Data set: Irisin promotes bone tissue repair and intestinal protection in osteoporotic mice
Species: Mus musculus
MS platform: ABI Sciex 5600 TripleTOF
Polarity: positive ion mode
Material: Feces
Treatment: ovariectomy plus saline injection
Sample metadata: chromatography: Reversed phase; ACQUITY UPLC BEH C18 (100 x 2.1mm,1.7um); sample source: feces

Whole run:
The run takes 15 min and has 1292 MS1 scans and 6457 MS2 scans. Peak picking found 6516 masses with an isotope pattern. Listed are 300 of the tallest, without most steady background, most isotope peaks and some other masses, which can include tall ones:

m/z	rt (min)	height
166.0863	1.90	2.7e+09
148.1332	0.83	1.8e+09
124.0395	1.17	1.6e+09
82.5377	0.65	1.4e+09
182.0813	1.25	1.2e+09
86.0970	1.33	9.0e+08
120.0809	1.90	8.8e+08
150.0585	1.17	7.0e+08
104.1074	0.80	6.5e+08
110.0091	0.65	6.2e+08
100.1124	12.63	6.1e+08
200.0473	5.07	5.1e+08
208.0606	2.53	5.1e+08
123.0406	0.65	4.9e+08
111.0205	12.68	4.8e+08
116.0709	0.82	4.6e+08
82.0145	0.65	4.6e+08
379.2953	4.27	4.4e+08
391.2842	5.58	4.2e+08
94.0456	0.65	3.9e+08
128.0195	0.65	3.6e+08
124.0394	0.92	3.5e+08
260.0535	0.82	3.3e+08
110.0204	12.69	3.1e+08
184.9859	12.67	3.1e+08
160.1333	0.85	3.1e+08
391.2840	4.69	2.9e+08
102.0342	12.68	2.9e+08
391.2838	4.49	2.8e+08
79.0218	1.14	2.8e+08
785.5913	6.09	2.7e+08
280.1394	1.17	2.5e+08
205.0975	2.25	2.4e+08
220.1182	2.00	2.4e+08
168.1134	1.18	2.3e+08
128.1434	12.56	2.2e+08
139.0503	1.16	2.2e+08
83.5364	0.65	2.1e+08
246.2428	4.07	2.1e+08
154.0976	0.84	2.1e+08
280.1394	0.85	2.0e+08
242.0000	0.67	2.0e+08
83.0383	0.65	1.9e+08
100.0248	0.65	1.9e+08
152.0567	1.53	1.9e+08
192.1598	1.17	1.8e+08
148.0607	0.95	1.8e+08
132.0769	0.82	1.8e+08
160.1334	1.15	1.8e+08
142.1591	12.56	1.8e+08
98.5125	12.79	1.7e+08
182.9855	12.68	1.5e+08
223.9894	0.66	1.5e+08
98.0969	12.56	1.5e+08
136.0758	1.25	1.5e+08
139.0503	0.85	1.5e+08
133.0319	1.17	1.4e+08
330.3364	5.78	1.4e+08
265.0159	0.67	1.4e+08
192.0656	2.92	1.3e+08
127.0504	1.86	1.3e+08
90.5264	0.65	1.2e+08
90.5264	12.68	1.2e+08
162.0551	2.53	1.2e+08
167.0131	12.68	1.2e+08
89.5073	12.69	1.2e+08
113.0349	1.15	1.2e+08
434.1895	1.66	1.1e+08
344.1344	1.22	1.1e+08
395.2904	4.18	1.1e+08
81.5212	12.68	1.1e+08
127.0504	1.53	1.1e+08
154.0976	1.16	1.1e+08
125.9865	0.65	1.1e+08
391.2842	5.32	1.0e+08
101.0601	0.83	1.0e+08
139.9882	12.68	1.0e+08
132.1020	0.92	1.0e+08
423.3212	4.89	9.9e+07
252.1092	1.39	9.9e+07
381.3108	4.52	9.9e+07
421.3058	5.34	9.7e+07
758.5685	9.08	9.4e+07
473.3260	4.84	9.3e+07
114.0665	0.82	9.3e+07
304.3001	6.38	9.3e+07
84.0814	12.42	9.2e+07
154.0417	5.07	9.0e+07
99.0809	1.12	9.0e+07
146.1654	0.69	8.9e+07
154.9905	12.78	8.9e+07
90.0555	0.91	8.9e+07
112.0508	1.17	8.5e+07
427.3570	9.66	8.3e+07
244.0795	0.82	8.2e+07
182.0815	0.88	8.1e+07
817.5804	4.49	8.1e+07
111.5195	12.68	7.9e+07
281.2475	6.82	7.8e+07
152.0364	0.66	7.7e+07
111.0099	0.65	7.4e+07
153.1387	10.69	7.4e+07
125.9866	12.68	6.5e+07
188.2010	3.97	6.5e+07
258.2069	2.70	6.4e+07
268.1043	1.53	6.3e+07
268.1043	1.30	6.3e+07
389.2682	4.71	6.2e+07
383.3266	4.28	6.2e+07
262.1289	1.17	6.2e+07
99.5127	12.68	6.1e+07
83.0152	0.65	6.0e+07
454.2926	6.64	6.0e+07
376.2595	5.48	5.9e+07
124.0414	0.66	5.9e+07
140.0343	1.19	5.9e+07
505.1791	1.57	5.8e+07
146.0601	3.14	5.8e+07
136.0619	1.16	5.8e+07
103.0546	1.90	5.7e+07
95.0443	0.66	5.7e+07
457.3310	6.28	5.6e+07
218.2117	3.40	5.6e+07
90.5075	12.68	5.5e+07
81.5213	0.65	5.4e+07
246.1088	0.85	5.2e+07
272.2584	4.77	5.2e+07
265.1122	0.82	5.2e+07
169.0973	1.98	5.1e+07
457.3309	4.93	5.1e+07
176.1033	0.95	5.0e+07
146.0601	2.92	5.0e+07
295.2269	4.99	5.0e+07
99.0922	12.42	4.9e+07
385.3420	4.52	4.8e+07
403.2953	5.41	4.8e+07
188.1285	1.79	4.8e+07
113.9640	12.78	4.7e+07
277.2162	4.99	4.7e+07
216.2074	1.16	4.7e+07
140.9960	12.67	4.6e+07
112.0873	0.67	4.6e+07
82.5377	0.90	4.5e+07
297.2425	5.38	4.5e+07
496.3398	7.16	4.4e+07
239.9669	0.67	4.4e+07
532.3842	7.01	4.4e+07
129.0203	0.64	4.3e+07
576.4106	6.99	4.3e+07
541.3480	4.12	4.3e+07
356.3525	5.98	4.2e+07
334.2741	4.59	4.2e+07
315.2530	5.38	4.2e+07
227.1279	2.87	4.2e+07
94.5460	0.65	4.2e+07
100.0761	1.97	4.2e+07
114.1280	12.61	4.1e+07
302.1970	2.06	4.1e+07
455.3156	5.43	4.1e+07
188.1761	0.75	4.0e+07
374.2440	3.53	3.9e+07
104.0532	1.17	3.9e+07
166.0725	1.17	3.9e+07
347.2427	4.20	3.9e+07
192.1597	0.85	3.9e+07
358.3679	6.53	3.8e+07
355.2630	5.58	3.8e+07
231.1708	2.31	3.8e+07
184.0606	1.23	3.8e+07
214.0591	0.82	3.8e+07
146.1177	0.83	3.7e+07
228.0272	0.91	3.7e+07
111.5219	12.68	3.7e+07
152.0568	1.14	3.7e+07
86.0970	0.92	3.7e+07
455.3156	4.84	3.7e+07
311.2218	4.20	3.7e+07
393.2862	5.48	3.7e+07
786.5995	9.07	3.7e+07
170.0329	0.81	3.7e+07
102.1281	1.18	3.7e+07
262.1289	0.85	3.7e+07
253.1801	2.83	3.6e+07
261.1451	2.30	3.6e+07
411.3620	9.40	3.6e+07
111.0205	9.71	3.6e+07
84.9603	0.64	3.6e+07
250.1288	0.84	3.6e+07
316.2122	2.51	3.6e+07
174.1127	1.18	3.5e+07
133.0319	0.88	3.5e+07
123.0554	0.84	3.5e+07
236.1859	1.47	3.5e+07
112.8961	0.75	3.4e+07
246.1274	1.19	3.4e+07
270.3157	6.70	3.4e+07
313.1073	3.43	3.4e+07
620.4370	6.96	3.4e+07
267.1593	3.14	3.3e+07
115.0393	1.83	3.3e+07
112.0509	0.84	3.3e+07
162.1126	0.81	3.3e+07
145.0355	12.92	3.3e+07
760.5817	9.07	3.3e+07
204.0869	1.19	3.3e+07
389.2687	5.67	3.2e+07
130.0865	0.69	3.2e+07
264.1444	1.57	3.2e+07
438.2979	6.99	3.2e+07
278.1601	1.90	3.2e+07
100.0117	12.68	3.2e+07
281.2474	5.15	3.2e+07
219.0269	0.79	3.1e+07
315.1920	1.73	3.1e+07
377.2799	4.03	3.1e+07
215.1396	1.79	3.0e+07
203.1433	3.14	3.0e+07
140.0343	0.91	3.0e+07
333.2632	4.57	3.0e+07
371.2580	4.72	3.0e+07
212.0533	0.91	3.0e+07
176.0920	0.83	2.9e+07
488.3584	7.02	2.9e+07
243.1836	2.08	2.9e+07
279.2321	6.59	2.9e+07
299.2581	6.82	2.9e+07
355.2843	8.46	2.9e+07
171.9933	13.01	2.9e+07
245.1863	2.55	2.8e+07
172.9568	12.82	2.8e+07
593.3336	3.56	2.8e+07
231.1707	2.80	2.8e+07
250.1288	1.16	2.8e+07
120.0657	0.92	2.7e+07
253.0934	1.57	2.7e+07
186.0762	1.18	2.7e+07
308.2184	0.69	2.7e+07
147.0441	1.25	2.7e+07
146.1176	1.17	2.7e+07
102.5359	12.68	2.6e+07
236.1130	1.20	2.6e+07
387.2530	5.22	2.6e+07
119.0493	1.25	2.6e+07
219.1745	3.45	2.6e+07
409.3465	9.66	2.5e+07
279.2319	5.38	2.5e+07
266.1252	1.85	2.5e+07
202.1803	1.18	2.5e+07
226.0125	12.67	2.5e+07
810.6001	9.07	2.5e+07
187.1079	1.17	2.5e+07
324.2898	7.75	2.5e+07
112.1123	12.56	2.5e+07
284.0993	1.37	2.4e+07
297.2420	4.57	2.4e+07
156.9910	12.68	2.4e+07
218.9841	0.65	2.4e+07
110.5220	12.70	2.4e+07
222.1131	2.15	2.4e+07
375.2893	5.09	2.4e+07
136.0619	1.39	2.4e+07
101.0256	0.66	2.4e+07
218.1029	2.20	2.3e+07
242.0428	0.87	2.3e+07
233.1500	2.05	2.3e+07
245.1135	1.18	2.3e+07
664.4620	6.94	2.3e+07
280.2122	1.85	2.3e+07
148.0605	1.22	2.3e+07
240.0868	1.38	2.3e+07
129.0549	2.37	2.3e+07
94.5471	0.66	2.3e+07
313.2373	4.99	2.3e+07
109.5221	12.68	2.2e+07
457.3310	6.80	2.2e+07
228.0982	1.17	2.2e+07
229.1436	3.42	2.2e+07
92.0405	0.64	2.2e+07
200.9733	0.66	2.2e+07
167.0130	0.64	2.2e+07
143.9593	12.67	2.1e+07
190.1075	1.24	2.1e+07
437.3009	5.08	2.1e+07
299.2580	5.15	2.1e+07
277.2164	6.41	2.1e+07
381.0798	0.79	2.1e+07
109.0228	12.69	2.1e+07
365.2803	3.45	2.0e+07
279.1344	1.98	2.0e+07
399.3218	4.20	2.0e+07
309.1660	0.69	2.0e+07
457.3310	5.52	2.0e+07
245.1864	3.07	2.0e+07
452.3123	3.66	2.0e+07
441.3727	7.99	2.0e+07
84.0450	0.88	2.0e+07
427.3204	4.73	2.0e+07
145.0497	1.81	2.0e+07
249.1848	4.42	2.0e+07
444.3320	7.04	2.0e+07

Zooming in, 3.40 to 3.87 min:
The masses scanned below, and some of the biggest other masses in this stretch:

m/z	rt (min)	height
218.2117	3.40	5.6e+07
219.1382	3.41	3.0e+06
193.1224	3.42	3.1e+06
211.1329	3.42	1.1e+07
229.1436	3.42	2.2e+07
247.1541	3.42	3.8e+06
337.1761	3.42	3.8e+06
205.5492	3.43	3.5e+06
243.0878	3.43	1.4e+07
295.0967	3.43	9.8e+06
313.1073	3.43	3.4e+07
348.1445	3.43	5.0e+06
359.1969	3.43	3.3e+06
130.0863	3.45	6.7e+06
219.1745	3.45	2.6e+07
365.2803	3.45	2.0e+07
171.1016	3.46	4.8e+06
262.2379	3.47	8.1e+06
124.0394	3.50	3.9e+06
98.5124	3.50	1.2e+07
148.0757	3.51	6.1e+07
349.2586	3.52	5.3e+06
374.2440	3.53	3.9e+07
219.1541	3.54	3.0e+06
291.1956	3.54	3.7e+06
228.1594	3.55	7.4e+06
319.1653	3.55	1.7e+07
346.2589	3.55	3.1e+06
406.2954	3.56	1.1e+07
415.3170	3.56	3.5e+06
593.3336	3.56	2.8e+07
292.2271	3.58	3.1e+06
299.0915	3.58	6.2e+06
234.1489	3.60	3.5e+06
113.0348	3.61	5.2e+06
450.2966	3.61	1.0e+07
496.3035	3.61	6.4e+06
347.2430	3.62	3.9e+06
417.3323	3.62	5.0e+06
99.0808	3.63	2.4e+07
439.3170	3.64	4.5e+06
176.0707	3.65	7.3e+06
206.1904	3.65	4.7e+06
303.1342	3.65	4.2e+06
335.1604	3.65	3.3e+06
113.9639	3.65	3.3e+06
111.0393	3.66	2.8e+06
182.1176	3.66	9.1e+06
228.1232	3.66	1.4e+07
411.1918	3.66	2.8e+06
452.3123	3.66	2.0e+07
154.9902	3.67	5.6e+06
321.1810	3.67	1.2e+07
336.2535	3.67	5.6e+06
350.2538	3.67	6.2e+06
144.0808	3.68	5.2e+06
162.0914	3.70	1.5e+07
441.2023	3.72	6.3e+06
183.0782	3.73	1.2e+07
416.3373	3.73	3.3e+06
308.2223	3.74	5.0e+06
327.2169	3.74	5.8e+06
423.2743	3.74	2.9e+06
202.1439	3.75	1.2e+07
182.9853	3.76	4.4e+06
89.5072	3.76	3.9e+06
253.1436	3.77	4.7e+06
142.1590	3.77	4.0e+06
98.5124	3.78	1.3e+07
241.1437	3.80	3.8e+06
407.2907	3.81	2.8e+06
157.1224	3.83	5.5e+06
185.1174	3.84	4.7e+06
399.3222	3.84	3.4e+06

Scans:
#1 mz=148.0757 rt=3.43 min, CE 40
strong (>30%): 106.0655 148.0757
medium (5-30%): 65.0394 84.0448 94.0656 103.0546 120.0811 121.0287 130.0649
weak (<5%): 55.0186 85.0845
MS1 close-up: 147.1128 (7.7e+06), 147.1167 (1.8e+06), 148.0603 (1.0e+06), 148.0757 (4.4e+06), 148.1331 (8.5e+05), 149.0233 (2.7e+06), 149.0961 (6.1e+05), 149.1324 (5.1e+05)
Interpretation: The ion is C9H10NO+.
Fragment ions: 148.0757 = precursor | 130.0649 = C9H8N+ loss of H2O | 120.0811 = C8H10N+ loss of CO | 106.0655 = C7H8N+ loss of C2H2O | 103.0546 = C8H7+ loss of CH3NO | 94.0656 = C6H8N+ loss of C3H2O | 84.0448 = C4H6NO+ loss of C5H4 | 65.0394 = C5H5+ loss of C4H5NO | 55.0186 = C3H3O+ loss of C6H7N

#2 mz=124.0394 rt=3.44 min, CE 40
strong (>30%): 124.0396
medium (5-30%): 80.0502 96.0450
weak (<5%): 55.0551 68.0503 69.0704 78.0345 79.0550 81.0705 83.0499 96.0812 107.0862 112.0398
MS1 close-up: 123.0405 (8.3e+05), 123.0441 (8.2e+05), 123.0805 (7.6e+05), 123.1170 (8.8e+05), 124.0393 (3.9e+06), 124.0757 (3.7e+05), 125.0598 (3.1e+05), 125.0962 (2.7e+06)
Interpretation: Tentative: nicotinic acid (C6H5NO2, [M+H]+), O=C(O)c1cccnc1, or a close isomer. The isomer Isonicotinic acid (O=C(O)c1ccncc1) fits about as well.
Fragment ions: 124.0396 = precursor | 96.0450 = C5H6NO+ loss of CO | 80.0502 = C5H6N+ loss of CO2 | 78.0345 = C5H4N+ loss of CH2O2 | 68.0503 = C4H6N+ loss of C2O2

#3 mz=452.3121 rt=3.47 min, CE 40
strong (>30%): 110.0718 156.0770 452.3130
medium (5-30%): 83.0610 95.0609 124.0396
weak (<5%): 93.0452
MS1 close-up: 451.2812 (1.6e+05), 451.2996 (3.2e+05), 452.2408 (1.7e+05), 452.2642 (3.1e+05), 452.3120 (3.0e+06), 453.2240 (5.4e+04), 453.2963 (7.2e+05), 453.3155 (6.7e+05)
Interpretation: The ion is C24H42N3O5+.
Fragment ions: 452.3130 = precursor | 156.0770 = C6H10N3O2+ | 124.0396 = C6H6NO2+ | 110.0718 = C5H8N3+ | 95.0609 = C5H7N2+ | 93.0452 = C5H5N2+ | 83.0610 = C4H7N2+

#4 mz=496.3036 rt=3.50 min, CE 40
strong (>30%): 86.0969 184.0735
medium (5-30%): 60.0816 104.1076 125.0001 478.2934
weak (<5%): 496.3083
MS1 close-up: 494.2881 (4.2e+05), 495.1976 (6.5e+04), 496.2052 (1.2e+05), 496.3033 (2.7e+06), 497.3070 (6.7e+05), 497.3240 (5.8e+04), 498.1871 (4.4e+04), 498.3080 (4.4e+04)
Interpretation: Lipid PC 15:0 (C23H46NO8P, [M+H]+); chains and positions are not fixed.
Fragment ions: 496.3083 = precursor | 478.2934 = C23H45NO7P+ loss of H2O | 184.0735 = C5H15NO4P+ | 125.0001 = C2H6O4P+ | 104.1076 = C5H14NO+ | 86.0969 = C5H12N+ | 60.0816 = C3H10N+

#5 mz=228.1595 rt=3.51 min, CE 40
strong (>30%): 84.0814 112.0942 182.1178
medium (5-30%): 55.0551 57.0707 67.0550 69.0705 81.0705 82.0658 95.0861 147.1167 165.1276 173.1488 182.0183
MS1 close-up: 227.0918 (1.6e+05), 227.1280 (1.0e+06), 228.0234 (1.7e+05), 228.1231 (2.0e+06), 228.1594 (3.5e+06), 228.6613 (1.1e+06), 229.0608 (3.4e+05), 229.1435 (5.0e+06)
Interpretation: The ion is C12H22NO3+.
Fragment ions: 182.1178 = C10H16NO2+ loss of C2H6O | 165.1276 = C11H17O+ loss of CH5NO2 | 147.1167 = C11H15+ | 95.0861 = C7H11+ | 84.0814 = C5H10N+ | 82.0658 = C5H8N+ | 81.0705 = C6H9+ | 69.0705 = C5H9+ | 67.0550 = C5H7+ | 57.0707 = C4H9+ | 55.0551 = C4H7+

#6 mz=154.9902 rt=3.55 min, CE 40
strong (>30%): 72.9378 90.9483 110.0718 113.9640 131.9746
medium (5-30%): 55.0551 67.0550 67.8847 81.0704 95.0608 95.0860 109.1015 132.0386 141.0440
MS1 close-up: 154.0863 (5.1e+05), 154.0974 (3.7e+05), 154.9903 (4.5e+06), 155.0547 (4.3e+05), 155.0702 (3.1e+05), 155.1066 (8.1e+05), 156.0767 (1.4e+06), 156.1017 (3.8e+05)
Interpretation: Likely iron adduct ion: FeC4H7N2O+.

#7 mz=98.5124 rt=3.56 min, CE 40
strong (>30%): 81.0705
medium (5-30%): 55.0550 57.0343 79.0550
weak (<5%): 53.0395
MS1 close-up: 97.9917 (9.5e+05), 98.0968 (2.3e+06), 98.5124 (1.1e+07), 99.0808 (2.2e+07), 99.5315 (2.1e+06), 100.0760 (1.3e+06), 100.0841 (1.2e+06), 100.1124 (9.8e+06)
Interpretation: No annotation. The spectrum may be mixed.

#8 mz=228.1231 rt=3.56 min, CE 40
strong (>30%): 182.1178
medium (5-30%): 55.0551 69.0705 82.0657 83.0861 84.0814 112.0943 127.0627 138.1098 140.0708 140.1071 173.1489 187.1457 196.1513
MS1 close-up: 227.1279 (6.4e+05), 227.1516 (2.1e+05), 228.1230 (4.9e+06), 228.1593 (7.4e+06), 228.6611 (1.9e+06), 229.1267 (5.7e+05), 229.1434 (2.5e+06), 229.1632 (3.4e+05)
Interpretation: Ion C11H18NO4+, likely [M+H]+ of C11H17NO4; structure open. The spectrum may be mixed.
Fragment ions: 182.1178 = C10H16NO2+ loss of CH2O2 | 140.1071 = C8H14NO+ loss of C3H4O3 | 140.0708 = C7H10NO2+ loss of C4H8O2 | 84.0814 = C5H10N+ | 83.0861 = C6H11+ | 82.0657 = C5H8N+ | 69.0705 = C5H9+ | 55.0551 = C4H7+

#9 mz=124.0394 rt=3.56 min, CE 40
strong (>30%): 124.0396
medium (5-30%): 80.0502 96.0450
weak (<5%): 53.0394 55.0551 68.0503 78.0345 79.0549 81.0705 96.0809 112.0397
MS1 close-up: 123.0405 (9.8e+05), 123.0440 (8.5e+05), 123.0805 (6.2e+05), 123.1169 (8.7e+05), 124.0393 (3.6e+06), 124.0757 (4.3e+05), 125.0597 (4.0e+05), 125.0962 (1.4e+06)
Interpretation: C6H5NO2, seen as [M+H]+. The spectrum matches nicotinic acid, O=C(O)c1cccnc1 (MSI level 2). Ambiguous: Isonicotinic acid (O=C(O)c1ccncc1) fits too.
Fragment ions: 124.0396 = precursor | 96.0450 = C5H6NO+ loss of CO | 80.0502 = C5H6N+ loss of CO2 | 78.0345 = C5H4N+ loss of CH2O2 | 68.0503 = C4H6N+ loss of C2O2 | 53.0394 = C4H5+ loss of C2HNO2

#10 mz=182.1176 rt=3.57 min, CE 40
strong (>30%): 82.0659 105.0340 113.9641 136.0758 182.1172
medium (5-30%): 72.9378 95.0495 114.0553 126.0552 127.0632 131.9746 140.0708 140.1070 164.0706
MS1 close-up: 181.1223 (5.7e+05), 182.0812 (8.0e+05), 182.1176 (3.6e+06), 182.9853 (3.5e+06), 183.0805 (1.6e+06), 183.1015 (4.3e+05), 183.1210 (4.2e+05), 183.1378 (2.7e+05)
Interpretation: Ion C10H16NO2+, likely [M+H]+ of C10H15NO2; structure open.
Fragment ions: 182.1172 = precursor | 140.1070 = C8H14NO+ loss of C2H2O | 140.0708 = C7H10NO2+ loss of C3H6 | 136.0758 = C8H10NO+ loss of C2H6O | 126.0552 = C6H8NO2+ loss of C4H8 | 114.0553 = C5H8NO2+ loss of C5H8 | 105.0340 = C7H5O+ | 95.0495 = C6H7O+ loss of C4H9NO | 82.0659 = C5H8N+

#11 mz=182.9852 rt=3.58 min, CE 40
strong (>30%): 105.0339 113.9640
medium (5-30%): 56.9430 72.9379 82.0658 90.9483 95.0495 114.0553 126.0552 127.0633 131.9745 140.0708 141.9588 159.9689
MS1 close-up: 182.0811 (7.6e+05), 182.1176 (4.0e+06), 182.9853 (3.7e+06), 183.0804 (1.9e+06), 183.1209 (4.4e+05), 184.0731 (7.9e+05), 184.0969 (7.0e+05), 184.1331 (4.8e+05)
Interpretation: Likely inorganic or metal-containing ion.

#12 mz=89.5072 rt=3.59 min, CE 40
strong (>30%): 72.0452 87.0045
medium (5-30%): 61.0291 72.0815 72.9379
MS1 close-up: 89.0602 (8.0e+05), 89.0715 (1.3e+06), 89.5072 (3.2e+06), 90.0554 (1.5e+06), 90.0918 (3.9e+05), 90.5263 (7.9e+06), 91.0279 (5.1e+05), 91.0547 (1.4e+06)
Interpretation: No annotation. The spectrum may be mixed.

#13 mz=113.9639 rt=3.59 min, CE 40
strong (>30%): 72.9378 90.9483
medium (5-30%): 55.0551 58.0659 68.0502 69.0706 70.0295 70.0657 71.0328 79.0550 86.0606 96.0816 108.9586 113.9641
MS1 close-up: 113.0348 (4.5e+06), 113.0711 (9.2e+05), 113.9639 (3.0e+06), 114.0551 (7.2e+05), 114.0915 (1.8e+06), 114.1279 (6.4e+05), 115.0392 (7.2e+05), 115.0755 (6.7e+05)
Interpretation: Likely iron adduct ion: FeC2H4NO+. The spectrum may be mixed.

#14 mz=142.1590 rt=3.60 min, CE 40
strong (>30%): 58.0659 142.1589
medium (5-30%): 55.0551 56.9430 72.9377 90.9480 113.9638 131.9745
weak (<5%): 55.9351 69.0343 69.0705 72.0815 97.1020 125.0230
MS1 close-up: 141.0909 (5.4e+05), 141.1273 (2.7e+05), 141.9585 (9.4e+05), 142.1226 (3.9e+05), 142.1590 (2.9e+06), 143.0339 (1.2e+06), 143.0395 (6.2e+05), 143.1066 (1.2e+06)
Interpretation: The ion is C9H20N+.

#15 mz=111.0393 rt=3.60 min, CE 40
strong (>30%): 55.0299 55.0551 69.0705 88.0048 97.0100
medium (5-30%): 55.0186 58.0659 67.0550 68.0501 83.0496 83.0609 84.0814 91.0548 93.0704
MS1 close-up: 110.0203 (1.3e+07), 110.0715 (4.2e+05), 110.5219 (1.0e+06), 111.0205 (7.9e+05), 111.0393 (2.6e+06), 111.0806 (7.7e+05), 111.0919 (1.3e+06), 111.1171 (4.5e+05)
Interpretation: Unassigned. The spectrum may be mixed.

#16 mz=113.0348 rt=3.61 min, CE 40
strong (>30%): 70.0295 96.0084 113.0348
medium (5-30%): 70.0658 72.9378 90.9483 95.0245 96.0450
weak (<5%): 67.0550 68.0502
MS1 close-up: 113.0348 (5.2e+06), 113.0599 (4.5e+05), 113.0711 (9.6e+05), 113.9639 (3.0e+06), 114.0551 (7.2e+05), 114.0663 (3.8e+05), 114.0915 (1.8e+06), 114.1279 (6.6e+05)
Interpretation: Tentatively Uracil, O=c1cc[nH]c(=O)[nH]1 (C4H4N2O2, [M+H]+).
Structure candidates for C4H4N2O2 [M+H]+, most likely first: Uracil, O=c1cc[nH]c(=O)[nH]1 0.61 | not listed 0.39
Fragment ions: 113.0348 = precursor | 96.0084 = C4H2NO2+ loss of NH3 | 95.0245 = C4H3N2O+ loss of H2O | 70.0295 = C3H4NO+ loss of HNCO

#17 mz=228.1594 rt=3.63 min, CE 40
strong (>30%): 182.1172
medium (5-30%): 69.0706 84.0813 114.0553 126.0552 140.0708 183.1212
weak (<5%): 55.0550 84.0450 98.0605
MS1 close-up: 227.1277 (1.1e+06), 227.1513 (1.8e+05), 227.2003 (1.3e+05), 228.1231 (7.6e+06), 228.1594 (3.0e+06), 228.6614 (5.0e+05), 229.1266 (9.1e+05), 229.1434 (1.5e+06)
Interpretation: Best ion formula, uncertain: C12H22NO3+. The spectrum may be mixed.

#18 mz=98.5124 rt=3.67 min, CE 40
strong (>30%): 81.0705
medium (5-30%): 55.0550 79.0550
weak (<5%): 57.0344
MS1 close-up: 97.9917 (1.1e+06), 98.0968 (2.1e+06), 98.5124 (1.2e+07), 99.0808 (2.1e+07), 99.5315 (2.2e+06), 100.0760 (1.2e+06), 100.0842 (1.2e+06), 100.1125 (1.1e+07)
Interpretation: Unknown. The spectrum may be mixed.

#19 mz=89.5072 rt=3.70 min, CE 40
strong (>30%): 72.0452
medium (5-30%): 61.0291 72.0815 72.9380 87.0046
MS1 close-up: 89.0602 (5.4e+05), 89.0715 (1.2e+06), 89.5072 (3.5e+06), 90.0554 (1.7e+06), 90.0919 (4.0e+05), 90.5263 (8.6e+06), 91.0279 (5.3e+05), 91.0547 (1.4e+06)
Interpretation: Unassigned. The spectrum may be mixed.

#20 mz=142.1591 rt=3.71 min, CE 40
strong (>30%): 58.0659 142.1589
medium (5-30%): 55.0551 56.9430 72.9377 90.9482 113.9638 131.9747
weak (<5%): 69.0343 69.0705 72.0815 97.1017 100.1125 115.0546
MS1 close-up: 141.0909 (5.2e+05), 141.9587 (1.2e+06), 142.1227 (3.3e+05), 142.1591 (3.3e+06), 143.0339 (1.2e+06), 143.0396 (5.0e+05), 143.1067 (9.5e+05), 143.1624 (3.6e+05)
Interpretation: The ion is C9H20N+.

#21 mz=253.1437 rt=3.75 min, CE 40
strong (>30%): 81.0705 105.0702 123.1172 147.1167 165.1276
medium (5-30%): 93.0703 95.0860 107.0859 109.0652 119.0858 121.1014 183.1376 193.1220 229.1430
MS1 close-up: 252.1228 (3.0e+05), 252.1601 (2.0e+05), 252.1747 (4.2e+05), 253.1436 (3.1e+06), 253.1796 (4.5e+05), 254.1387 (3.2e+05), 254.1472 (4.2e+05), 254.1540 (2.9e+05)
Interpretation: The ion is C14H21O4+.
Fragment ions: 165.1276 = C11H17O+ loss of C3H4O3 | 147.1167 = C11H15+ | 123.1172 = C9H15+ | 121.1014 = C9H13+ | 119.0858 = C9H11+ | 109.0652 = C7H9O+ | 107.0859 = C8H11+ | 105.0702 = C8H9+ | 95.0860 = C7H11+ | 93.0703 = C7H9+ | 81.0705 = C6H9+

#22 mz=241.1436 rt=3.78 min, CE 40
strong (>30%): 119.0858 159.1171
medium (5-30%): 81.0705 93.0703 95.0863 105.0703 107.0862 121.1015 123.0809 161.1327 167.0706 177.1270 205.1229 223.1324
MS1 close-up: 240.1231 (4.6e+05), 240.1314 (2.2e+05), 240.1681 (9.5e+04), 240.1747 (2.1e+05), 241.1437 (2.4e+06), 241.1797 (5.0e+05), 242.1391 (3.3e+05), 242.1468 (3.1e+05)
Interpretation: Level 3: related to the [M+H]+ ion of Protolichesterinic acid, C=C1C(=O)OC(CCCCCCCCCCCCC)C1C(=O)O, with -C6H12 (-84.0939 Da). Likely C13H20O4, observed as [M+H]+. The link is tentative.
Fragment ions: 205.1229 = C13H17O2+ loss of 2 H2O | 167.0706 = C9H11O3+ loss of C4H10O | 161.1327 = C12H17+ loss of CH4O4 | 159.1171 = C12H15+ | 123.0809 = C8H11O+ | 121.1015 = C9H13+ | 119.0858 = C9H11+ | 107.0862 = C8H11+ | 105.0703 = C8H9+ | 95.0863 = C7H11+ | 93.0703 = C7H9+ | 81.0705 = C6H9+

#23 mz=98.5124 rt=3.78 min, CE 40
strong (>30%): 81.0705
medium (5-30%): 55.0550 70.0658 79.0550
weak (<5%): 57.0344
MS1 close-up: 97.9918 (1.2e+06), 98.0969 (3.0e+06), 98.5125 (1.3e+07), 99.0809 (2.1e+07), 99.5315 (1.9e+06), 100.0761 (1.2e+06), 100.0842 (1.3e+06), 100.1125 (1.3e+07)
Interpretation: Unknown. The spectrum may be mixed.

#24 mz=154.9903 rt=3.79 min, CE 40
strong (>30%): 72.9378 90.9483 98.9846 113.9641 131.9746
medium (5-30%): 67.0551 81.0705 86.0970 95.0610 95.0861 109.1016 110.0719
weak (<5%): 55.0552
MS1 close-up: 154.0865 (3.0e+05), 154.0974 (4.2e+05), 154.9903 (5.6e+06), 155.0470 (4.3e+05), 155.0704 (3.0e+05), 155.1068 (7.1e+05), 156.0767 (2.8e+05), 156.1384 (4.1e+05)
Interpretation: Likely inorganic or metal-containing ion.

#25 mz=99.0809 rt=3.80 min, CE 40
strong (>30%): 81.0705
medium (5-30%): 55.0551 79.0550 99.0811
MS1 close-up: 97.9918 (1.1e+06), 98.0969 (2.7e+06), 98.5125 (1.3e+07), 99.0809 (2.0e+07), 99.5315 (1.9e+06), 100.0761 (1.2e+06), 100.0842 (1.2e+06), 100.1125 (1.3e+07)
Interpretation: Ion C6H11O+, likely [M+H]+ of C6H10O; structure open.
Structure candidates for C6H10O [M+H]+, most likely first: Cyclohexanone, O=C1CCCCC1 0.18 | 3-methylcyclopentanone, CC1CCC(=O)C1 0.08 | 4-hexen-3-one, CC=CC(=O)CC 0.07 | not listed 0.67
Fragment ions: 99.0811 = precursor | 81.0705 = C6H9+ loss of H2O | 55.0551 = C4H7+ loss of C2H4O

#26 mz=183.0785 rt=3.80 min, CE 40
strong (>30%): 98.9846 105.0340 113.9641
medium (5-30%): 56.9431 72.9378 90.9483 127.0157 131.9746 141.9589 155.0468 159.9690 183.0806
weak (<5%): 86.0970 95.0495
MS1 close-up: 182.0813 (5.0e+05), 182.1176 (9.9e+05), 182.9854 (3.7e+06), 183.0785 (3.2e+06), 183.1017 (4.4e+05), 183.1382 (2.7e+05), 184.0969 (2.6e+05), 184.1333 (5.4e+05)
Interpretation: The ion is C6H16O4P+. This scan alone may not settle the call. Much of the strong signal is not assigned to this ion. The spectrum may be mixed.

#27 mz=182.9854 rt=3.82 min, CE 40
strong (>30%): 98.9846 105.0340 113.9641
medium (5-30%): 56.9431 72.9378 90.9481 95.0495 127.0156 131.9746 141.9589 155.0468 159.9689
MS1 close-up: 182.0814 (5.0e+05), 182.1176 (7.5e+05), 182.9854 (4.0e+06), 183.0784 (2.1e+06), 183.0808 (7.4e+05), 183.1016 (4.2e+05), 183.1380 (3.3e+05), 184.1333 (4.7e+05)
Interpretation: Likely inorganic or metal-containing ion. The spectrum may be mixed.

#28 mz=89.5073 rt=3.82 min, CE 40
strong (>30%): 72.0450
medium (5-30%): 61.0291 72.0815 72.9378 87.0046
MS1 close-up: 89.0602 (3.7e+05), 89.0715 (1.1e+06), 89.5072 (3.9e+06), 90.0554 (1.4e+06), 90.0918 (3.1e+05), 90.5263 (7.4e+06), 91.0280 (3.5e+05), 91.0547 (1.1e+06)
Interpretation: Unknown.

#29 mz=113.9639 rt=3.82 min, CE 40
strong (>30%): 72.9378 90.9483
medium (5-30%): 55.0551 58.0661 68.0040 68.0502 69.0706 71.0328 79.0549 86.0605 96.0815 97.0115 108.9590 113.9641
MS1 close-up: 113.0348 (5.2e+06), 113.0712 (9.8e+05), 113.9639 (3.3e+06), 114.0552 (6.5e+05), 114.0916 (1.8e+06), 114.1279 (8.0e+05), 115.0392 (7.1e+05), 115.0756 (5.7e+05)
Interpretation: Likely iron adduct ion: FeC2H4NO+. The spectrum may be mixed.

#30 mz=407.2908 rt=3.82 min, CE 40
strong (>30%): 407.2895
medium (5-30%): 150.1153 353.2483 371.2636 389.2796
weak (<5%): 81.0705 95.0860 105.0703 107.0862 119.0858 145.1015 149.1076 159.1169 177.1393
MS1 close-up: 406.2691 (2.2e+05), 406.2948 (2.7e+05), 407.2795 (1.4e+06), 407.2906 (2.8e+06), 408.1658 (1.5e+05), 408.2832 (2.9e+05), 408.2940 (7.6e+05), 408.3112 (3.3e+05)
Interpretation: Small ions: 159.1169 C12H15+, 149.1076 C9H13N2+, 145.1015 C11H13+, 119.0858 C9H11+, 107.0862 C8H11+, 105.0703 C8H9+, 95.0860 C7H11+, 81.0705 C6H9+.

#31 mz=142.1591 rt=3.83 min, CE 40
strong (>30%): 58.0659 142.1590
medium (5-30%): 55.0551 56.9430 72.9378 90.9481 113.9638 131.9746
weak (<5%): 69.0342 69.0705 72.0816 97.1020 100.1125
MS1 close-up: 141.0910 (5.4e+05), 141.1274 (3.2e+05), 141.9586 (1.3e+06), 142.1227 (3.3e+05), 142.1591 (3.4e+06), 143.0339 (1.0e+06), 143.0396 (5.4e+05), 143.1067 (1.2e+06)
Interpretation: The ion is C9H20N+.

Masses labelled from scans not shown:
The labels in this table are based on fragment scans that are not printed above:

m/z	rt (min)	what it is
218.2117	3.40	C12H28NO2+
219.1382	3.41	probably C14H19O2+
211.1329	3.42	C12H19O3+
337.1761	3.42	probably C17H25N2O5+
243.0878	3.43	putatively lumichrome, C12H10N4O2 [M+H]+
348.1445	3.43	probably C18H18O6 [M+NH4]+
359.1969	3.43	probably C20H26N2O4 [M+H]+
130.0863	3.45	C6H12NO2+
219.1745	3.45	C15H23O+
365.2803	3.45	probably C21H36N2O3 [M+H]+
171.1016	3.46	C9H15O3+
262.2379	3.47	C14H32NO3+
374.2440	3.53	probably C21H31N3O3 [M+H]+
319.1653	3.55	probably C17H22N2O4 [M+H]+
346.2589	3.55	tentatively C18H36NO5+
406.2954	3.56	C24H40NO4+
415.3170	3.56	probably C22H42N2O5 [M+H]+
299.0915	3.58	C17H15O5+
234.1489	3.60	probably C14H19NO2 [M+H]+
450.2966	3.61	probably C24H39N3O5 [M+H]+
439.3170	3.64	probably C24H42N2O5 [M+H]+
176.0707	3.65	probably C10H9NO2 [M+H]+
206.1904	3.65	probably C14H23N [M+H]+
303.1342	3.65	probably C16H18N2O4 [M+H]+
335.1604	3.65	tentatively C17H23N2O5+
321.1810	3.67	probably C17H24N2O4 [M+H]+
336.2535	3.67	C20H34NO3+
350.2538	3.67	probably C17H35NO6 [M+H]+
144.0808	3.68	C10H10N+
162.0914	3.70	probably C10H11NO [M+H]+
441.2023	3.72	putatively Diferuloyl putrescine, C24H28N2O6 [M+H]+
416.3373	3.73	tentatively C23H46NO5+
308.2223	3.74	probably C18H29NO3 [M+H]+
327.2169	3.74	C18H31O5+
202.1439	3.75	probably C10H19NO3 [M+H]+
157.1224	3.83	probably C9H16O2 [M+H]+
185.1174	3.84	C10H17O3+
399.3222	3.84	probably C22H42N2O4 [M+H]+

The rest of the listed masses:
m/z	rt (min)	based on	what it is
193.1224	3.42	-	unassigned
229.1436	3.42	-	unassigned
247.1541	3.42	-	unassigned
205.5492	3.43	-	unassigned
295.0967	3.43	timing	probably [M+H-2H2O]+ of the molecule that gives 348.1445 (C18H18O6)
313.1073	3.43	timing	probably [M+H-H2O]+ of the molecule that gives 348.1445 (C18H18O6)
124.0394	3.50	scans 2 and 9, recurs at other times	putatively nicotinic acid or an isomer, C6H5NO2 [M+H]+ (perhaps background, or a peak's tail)
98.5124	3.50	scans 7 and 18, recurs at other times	unassigned (perhaps background, or a peak's tail)
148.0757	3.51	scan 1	C9H10NO+
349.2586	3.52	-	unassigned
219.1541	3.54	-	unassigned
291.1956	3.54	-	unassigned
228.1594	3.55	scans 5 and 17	C12H22NO3+
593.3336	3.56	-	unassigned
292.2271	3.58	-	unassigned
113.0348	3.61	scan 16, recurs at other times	tentatively Uracil, C4H4N2O2 [M+H]+ (perhaps background, or a peak's tail)
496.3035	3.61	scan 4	PC 15:0, C23H46NO8P [M+H]+
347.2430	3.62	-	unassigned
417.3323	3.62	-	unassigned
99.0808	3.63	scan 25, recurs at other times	probably C6H10O [M+H]+ (perhaps background, or a peak's tail)
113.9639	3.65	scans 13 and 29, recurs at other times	probably an iron adduct ion (perhaps background, or a peak's tail)
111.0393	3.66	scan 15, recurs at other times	unassigned (perhaps background, or a peak's tail)
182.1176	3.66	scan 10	probably C10H15NO2 [M+H]+
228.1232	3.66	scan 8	probably C11H17NO4 [M+H]+ (the spectrum may be mixed)
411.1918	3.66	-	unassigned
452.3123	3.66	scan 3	C24H42N3O5+
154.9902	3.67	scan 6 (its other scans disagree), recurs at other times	probably an iron adduct ion (perhaps background, or a peak's tail)
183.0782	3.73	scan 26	probably C6H16O4P+ (the spectrum may be mixed)
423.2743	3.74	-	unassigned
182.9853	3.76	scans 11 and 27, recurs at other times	probably an inorganic or metal-containing ion (perhaps background, or a peak's tail)
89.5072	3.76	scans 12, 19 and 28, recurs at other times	unassigned (perhaps background, or a peak's tail)
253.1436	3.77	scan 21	C14H21O4+
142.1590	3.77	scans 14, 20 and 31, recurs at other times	probably C9H20N+ (perhaps background, or a peak's tail)
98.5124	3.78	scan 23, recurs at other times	unassigned (perhaps background, or a peak's tail)
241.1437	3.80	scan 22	probably C13H20O4 [M+H]+
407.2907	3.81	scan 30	unassigned

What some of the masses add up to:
- At 3.43 min, 3 masses probably come from one molecule, C18H18O6: 348.1445 [M+NH4]+, 313.1073 [M+H-H2O]+ and 295.0967 [M+H-2H2O]+.